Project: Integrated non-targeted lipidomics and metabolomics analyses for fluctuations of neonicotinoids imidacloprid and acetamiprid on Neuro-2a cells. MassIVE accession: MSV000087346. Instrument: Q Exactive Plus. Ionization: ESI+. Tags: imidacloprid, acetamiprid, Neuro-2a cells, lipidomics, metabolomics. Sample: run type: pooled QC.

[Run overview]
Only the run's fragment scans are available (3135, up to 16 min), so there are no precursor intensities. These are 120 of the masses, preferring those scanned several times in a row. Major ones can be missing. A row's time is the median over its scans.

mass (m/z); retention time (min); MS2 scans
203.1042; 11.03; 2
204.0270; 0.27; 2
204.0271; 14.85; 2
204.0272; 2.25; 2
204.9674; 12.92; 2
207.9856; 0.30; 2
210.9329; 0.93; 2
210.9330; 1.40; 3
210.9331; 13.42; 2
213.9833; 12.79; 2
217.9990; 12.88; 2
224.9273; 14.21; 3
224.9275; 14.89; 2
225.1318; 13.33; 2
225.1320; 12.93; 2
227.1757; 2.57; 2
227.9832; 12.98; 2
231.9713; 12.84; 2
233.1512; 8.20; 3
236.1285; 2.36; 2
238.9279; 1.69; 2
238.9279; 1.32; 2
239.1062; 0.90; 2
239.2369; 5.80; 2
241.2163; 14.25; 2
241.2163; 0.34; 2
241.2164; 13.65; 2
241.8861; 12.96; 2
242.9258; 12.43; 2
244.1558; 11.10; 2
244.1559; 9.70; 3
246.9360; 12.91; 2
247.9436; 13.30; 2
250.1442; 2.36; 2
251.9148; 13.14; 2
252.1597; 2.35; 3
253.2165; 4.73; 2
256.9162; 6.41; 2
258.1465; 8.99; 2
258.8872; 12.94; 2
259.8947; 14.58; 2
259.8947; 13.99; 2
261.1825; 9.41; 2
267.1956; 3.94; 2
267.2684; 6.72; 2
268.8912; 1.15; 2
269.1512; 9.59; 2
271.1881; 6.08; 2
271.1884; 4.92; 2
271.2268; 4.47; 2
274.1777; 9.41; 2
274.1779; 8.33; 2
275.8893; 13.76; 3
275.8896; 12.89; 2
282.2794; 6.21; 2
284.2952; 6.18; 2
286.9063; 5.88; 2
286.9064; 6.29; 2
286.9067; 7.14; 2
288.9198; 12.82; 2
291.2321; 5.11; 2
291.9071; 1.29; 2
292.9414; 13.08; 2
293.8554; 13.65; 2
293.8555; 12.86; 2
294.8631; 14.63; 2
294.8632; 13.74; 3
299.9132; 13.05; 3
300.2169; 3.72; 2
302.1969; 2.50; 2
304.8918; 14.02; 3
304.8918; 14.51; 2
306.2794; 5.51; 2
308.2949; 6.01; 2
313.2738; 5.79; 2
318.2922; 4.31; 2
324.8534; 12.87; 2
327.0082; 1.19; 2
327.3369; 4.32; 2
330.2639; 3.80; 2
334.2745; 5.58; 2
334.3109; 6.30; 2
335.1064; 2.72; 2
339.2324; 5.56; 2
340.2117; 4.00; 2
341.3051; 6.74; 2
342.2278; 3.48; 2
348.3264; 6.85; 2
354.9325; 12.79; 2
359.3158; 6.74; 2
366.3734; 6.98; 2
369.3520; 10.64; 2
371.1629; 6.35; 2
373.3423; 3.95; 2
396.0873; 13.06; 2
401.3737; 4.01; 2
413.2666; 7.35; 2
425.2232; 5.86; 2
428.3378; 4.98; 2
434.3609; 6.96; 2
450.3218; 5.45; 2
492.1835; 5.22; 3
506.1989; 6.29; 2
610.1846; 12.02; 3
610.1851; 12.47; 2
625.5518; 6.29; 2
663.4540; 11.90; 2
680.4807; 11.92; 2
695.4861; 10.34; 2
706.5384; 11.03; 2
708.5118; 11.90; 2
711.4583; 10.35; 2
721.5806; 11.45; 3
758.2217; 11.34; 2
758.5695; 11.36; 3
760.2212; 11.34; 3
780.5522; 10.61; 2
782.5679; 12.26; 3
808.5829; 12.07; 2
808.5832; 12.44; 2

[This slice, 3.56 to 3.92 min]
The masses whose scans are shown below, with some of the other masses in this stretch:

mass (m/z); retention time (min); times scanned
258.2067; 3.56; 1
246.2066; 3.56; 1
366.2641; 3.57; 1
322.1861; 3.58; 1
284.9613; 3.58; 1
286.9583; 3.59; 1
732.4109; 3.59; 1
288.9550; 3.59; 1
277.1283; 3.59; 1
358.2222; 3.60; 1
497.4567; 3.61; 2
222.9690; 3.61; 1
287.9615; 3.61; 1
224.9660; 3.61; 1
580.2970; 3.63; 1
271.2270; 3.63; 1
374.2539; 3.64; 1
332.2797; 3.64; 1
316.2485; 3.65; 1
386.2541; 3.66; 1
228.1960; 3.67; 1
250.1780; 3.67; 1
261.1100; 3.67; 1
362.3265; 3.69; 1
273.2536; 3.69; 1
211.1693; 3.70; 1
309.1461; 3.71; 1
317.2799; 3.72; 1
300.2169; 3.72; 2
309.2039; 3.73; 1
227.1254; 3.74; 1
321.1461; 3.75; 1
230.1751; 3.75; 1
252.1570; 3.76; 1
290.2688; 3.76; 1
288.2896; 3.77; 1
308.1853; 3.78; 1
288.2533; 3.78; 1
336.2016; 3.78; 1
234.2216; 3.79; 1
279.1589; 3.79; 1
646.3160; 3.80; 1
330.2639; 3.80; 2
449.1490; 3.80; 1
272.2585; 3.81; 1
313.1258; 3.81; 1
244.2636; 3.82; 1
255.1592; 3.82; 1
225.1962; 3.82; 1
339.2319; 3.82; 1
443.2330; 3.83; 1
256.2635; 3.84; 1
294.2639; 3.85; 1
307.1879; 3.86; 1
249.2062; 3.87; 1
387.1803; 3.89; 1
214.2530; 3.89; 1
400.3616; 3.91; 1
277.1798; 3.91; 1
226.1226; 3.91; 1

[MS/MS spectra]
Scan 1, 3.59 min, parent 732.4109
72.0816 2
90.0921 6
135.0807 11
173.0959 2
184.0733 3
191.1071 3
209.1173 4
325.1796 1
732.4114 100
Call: Fragments with one fitting formula: 135.0807 C9H11O+, 90.0921 C4H12NO+, 72.0816 C4H10N+.

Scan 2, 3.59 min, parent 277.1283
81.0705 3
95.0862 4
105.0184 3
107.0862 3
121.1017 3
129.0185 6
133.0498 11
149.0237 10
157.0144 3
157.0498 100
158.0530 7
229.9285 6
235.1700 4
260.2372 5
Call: [M+H]+ of C12H20O7; best candidate, uncertain: Triethyl citrate, CCOC(=O)CC(O)(CC(=O)OCC)C(=O)OCC. Estimated probability 0.59.
Annotated peaks:
m/z 129.0185 C5H5O4+
m/z 133.0498 C5H9O4+
m/z 149.0237 C8H5O3+
m/z 157.0498 C7H9O4+
Possible structures for C12H20O7 [M+H]+ (probability):
Triethyl citrate, CCOC(=O)CC(O)(CC(=O)OCC)C(=O)OCC, p=59%
diethyl 3-hydroxy-3-(2-methoxyacetyl)pentanedioate, CCOC(=O)CC(O)(CC(=O)OCC)C(=O)COC, p=4%
other, p=37%

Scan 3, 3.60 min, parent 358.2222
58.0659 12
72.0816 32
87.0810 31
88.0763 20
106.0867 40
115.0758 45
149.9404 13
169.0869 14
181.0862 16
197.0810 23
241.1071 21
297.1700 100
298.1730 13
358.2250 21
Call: Ion formula probably C18H32NO6+. Estimated probability 0.54.
Annotated peaks:
m/z 58.0659 C3H8N+
m/z 72.0816 C4H10N+
m/z 87.0810 C5H11O+
m/z 88.0763 C4H10NO+
m/z 106.0867 C4H12NO2+
m/z 115.0758 C6H11O2+
m/z 169.0869 C9H13O3+
m/z 181.0862 C10H13O3+
m/z 197.0810 C10H13O4+
m/z 241.1071 C12H17O5+
m/z 297.1700 C16H25O5+ (loss of C2H7NO)
m/z 358.2250 C18H32NO6+ precursor

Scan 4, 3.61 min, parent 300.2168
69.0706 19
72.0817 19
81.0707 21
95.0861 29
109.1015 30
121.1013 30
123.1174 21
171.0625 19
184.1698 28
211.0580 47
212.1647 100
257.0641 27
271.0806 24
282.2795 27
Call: Ion formula probably C16H30NO4+. Estimated probability 0.80.
Annotated peaks:
m/z 69.0706 C5H9+
m/z 72.0817 C4H10N+
m/z 81.0707 C6H9+
m/z 95.0861 C7H11+
m/z 109.1015 C8H13+
m/z 121.1013 C9H13+
m/z 123.1174 C9H15+
m/z 184.1698 C11H22NO+
m/z 212.1647 C12H22NO2+ (loss of C4H8O2)

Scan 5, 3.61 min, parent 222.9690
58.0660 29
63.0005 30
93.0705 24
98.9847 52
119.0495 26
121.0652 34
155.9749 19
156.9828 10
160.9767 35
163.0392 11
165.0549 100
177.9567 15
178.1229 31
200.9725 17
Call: Composition C4H10Cl2O4P+; not identified further. Some main peaks are unassigned, so the spectrum may be mixed.

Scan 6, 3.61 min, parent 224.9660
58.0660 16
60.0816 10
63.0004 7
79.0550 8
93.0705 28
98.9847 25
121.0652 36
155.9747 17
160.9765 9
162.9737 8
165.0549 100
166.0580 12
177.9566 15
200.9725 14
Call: Ion formula probably C4H10Cl2O4P+. The selected precursor is its M+2 isotope peak.

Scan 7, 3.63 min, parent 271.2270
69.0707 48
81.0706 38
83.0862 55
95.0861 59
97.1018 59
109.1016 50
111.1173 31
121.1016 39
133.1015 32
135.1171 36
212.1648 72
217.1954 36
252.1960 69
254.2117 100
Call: Neutral losses: 3 H2O to 217.1954. Fragments with one fitting formula: 111.1173 C8H15+, 109.1016 C8H13+, 97.1018 C7H13+, 95.0861 C7H11+, 83.0862 C6H11+, 81.0706 C6H9+, 69.0707 C5H9+.

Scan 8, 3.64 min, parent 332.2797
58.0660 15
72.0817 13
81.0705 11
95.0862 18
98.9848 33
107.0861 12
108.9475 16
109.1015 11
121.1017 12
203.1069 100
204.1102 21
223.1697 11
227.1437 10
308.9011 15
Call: Ion formula probably C18H38NO4+. This spectrum alone may not be enough to confirm it.

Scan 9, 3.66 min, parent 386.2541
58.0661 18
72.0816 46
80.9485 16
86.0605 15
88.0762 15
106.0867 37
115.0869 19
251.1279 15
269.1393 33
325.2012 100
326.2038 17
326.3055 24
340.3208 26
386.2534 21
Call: Ion formula probably C20H36NO6+. Estimated probability 0.53.
Annotated peaks:
m/z 58.0661 C3H8N+
m/z 72.0816 C4H10N+
m/z 86.0605 C4H8NO+
m/z 88.0762 C4H10NO+
m/z 106.0867 C4H12NO2+
m/z 269.1393 C14H21O5+
m/z 325.2012 C18H29O5+ (loss of C2H7NO)
m/z 386.2534 C20H36NO6+ precursor

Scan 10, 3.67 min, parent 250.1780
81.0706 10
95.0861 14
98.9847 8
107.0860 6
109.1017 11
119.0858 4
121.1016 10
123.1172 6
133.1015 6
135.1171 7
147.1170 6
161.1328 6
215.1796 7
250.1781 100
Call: [M+Na]+ of C13H25NO2; a weak lead is 13-aminotridec-8-enoic acid, NCCCCC=CCCCCCCC(=O)O or something close to it. Estimated probability 0.62. Class: Fatty Acyls. Another ion of the same compound would help confirm this.
Annotated peaks:
m/z 81.0706 C6H9+
m/z 95.0861 C7H11+
m/z 107.0860 C8H11+
m/z 109.1017 C8H13+
m/z 119.0858 C9H11+
m/z 121.1016 C9H13+
m/z 123.1172 C9H15+
m/z 133.1015 C10H13+
m/z 135.1171 C10H15+
m/z 147.1170 C11H15+
m/z 161.1328 C12H17+
m/z 250.1781 C13H25NNaO2+ precursor

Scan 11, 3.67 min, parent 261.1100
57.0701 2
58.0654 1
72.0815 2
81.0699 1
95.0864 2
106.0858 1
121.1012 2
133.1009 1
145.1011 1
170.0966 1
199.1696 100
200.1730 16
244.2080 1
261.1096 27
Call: Ion formula probably C13H18NaO4+. This spectrum alone may not be enough to confirm it. Some main peaks are unassigned, so the spectrum may be mixed.

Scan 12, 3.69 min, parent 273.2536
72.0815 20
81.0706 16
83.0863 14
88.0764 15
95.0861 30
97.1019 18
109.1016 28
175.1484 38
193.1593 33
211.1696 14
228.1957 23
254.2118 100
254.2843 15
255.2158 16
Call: Formula candidates: C15H33N2O2+ 0.15. Neutral losses: C2H7N to 228.1957. Fragments with one fitting formula: 97.1019 C7H13+, 88.0764 C4H10NO+, 83.0863 C6H11+, 72.0815 C4H10N+.

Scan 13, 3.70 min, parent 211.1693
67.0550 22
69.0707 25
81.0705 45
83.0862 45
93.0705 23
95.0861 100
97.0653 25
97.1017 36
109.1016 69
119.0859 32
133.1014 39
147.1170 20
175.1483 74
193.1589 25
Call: Likely the lipid FA 13:1;O (C13H24O3, [M+H-H2O]+). Estimated probability 0.74.
Annotated peaks:
m/z 67.0550 C5H7+
m/z 69.0707 C5H9+
m/z 81.0705 C6H9+
m/z 83.0862 C6H11+
m/z 93.0705 C7H9+
m/z 95.0861 C7H11+
m/z 97.0653 C6H9O+
m/z 97.1017 C7H13+
m/z 109.1016 C8H13+
m/z 133.1014 C10H13+
m/z 147.1170 C11H15+
m/z 175.1483 C13H19+ (loss of 2 H2O)
m/z 193.1589 C13H21O+ (loss of H2O)

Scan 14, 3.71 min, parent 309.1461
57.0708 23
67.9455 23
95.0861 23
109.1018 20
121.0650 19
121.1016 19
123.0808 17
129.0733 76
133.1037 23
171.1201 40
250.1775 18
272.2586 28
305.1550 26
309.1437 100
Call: Fragments with one fitting formula: 123.0808 C8H11O+, 121.1016 C9H13+, 121.0650 C8H9O+, 109.1018 C8H13+, 95.0861 C7H11+.

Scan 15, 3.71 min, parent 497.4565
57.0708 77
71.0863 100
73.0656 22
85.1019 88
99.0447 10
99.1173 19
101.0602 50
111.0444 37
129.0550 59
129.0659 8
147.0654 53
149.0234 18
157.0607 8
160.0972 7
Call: Fragments with one fitting formula: 160.0972 C7H14NO3+, 157.0607 C6H9N2O3+, 129.0659 C5H9N2O2+, 129.0550 C6H9O3+, 111.0444 C6H7O2+, 101.0602 C5H9O2+, 99.1173 C7H15+, 99.0447 C5H7O2+, 85.1019 C6H13+, 73.0656 C4H9O+, 71.0863 C5H11+.

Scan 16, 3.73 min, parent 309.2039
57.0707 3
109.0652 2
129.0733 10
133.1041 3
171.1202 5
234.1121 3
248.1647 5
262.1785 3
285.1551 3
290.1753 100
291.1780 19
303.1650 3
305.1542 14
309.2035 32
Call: Ion formula probably C16H30NaO4+. This spectrum alone may not be enough to confirm it. Some main peaks are unassigned, so the spectrum may be mixed.

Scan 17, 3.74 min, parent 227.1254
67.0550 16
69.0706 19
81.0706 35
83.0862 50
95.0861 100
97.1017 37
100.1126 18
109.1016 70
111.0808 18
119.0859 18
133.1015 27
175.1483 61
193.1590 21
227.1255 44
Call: Ion formula probably C10H20NaO4+. Estimated probability 0.59.
Annotated peaks:
m/z 67.0550 C5H7+
m/z 69.0706 C5H9+
m/z 81.0706 C6H9+
m/z 83.0862 C6H11+
m/z 95.0861 C7H11+
m/z 97.1017 C7H13+
m/z 109.1016 C8H13+
m/z 111.0808 C7H11O+
m/z 119.0859 C9H11+
m/z 133.1015 C10H13+
m/z 227.1255 C10H20NaO4+ precursor

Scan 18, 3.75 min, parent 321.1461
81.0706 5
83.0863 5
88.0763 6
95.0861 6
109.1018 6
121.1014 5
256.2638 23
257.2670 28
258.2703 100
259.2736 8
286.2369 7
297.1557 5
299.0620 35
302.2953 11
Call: Fragments with one fitting formula: 109.1018 C8H13+, 95.0861 C7H11+, 88.0763 C4H10NO+, 81.0706 C6H9+.

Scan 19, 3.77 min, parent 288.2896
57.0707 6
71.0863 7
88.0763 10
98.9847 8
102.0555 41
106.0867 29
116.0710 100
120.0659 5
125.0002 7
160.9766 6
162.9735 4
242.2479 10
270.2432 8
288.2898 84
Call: Composition C17H38NO2+; not identified further.

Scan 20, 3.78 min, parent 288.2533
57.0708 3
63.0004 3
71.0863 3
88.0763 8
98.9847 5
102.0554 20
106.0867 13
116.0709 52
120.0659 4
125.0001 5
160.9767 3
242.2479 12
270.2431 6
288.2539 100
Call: [M+H]+ of C16H33NO3; a weak lead is 2-(dodecylamino)-3-hydroxybutanoic acid, CCCCCCCCCCCCNC(C(=O)O)C(C)O or something close to it. Estimated probability 0.55.
Annotated peaks:
m/z 57.0708 C4H9+
m/z 71.0863 C5H11+
m/z 88.0763 C4H10NO+
m/z 102.0554 C4H8NO2+
m/z 106.0867 C4H12NO2+
m/z 116.0709 C5H10NO2+
m/z 120.0659 C4H10NO3+
m/z 242.2479 C15H32NO+ (loss of CH2O2)
m/z 270.2431 C16H32NO2+ (loss of H2O)
m/z 288.2539 C16H34NO3+ precursor

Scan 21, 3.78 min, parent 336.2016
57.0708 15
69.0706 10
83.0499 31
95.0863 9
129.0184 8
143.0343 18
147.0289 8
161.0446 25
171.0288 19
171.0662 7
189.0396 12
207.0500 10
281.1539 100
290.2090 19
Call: Ion formula probably C15H30NO7+. This spectrum alone may not be enough to confirm it.

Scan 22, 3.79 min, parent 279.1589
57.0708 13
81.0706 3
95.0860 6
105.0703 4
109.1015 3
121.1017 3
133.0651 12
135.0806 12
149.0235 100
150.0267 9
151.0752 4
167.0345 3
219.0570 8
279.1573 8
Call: C16H23O4+; most likely C16H22O4 as [M+H]+. No structure assigned. Estimated probability 1.00.
Annotated peaks:
m/z 57.0708 C4H9+
m/z 95.0860 C7H11+
m/z 133.0651 C9H9O+
m/z 135.0806 C9H11O+
m/z 149.0235 C8H5O3+
m/z 279.1573 C16H23O4+ precursor
Possible structures for C16H22O4 [M+H]+ (probability):
Dibutyl phthalate, CCCCOC(=O)c1ccccc1C(=O)OCCCC, p=15%
CC(=O)OC(OC1CCOc2ccccc21)C(C)(C)C, p=4%
other, p=81%

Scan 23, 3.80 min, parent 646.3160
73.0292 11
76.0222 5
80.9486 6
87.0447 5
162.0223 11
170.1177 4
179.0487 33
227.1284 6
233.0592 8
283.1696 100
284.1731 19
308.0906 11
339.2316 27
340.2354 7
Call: Formula candidates: C33H48N3O8S+ 0.10. Fragments with one fitting formula: 73.0292 C3H5O2+.

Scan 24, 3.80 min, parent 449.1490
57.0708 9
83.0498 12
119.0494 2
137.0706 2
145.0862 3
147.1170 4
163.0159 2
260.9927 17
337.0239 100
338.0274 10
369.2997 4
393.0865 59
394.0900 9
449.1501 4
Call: [M+H]+ of C19H30O8P2; best candidate, uncertain: CC(C)(C)c1ccc(OP2(=O)OCC3(COP(=O)(O)OC3)CO2)c(C(C)(C)C)c1. Estimated probability 0.53.
Annotated peaks:
m/z 57.0708 C4H9+
m/z 83.0498 C5H7O+
m/z 147.1170 C11H15+
m/z 260.9927 C5H11O8P2+
m/z 337.0239 C11H15O8P2+
m/z 393.0865 C15H23O8P2+ (loss of C4H8)
m/z 449.1501 C19H31O8P2+ precursor
Possible structures for C19H30O8P2 [M+H]+ (probability):
CC(C)(C)c1ccc(OP2(=O)OCC3(COP(=O)(O)OC3)CO2)c(C(C)(C)C)c1, p=53%
other, p=47%

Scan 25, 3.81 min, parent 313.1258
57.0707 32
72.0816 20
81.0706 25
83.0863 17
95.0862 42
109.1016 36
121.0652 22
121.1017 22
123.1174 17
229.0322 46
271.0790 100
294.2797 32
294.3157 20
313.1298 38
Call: Ion formula probably C13H22NaO7+. This spectrum alone may not be enough to confirm it. Estimated probability 0.75.
Annotated peaks:
m/z 57.0707 C4H9+
m/z 81.0706 C6H9+
m/z 83.0863 C6H11+
m/z 95.0862 C7H11+
m/z 109.1016 C8H13+
m/z 121.0652 C8H9O+
m/z 121.1017 C9H13+
m/z 123.1174 C9H15+
m/z 229.0322 C7H10NaO7+ (loss of C6H12)
m/z 271.0790 C10H16NaO7+ (loss of C3H6)
m/z 313.1298 C13H22NaO7+ precursor

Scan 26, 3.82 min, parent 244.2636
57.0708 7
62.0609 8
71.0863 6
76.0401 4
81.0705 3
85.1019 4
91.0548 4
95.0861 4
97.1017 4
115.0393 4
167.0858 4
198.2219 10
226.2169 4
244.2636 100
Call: Composition C15H34NO+; not identified further.

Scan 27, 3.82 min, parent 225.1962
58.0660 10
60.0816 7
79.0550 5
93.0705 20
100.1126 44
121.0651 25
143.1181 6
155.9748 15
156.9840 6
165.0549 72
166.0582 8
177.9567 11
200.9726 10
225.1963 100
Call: Ion formula probably C13H25N2O+.

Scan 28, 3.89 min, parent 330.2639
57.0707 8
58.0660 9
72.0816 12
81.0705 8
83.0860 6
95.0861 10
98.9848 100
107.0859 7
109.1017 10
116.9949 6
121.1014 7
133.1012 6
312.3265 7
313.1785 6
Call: Composition C18H36NO4+; not identified further.

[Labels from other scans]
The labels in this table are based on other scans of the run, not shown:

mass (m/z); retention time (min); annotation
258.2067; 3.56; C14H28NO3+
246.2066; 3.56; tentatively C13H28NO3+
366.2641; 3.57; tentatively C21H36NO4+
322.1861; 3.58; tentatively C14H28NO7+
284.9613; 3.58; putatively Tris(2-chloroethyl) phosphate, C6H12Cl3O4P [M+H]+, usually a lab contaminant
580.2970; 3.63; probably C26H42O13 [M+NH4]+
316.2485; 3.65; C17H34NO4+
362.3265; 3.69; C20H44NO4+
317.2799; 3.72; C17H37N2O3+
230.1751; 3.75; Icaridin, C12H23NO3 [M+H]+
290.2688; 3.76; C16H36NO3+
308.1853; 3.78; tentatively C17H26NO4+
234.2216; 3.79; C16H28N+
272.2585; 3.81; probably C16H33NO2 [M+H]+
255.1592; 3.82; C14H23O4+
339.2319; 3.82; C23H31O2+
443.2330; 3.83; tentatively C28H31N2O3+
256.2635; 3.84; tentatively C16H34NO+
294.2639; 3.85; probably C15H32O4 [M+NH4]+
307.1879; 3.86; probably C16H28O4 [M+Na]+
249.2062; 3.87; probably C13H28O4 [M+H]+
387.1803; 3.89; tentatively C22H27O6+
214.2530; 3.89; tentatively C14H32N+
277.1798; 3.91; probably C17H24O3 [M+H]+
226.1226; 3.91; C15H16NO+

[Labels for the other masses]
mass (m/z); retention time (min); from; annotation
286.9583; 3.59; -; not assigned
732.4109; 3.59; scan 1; not assigned
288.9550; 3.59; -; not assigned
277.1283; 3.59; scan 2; tentatively Triethyl citrate, C12H20O7 [M+H]+, usually a lab contaminant
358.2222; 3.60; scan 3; tentatively C18H32NO6+
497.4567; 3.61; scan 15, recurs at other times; not assigned (perhaps background, or a peak's tail)
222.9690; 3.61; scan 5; probably C4H10Cl2O4P+ (the spectrum may be mixed)
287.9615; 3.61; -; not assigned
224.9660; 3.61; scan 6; perhaps an isotope peak of C4H10Cl2O4P+
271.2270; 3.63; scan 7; not assigned
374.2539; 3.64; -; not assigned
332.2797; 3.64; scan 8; tentatively C18H38NO4+
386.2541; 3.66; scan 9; tentatively C20H36NO6+
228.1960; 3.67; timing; probably [M+H]+ of the molecule that gives 250.1780 (tentatively 13-aminotridec-8-enoic acid or an isomer)
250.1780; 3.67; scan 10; tentatively 13-aminotridec-8-enoic acid or an isomer, C13H25NO2 [M+Na]+
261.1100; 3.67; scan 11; tentatively C13H18NaO4+ (the spectrum may be mixed)
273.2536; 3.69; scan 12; not assigned
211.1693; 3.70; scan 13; likely FA 13:1;O, C13H24O3 [M+H-H2O]+
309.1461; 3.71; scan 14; not assigned
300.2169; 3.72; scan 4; tentatively C16H30NO4+
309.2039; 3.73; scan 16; tentatively C16H30NaO4+ (the spectrum may be mixed)
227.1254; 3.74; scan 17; tentatively C10H20NaO4+
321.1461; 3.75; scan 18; not assigned
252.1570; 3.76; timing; probably [M+Na]+ of the molecule that gives 230.1751 (Icaridin)
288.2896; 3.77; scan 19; probably C17H38NO2+
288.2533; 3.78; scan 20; tentatively 2-(dodecylamino)-3-hydroxybutanoic acid or an isomer, C16H33NO3 [M+H]+
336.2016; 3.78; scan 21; tentatively C15H30NO7+
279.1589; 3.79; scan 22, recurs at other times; probably C16H22O4 [M+H]+ (perhaps background, or a peak's tail)
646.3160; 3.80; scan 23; not assigned
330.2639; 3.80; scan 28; probably C18H36NO4+
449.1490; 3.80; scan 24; tentatively CC(C)(C)c1ccc(OP2(=O)OCC3(COP(=O)(O)OC3)CO2)c(C(C)(C)C)c1, C19H30O8P2 [M+H]+, usually a lab contaminant
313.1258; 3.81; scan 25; tentatively C13H22NaO7+
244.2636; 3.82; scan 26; probably C15H34NO+
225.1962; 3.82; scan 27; tentatively C13H25N2O+
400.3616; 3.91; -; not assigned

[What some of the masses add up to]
- At 3.67 min, 2 masses probably come from one molecule, tentatively 13-aminotridec-8-enoic acid or an isomer (C13H25NO2): 250.1780 [M+Na]+ and 228.1960 [M+H]+.
- At 3.75 min, 2 masses probably come from one molecule, Icaridin (C12H23NO3): 230.1751 [M+H]+ and 252.1570 [M+Na]+.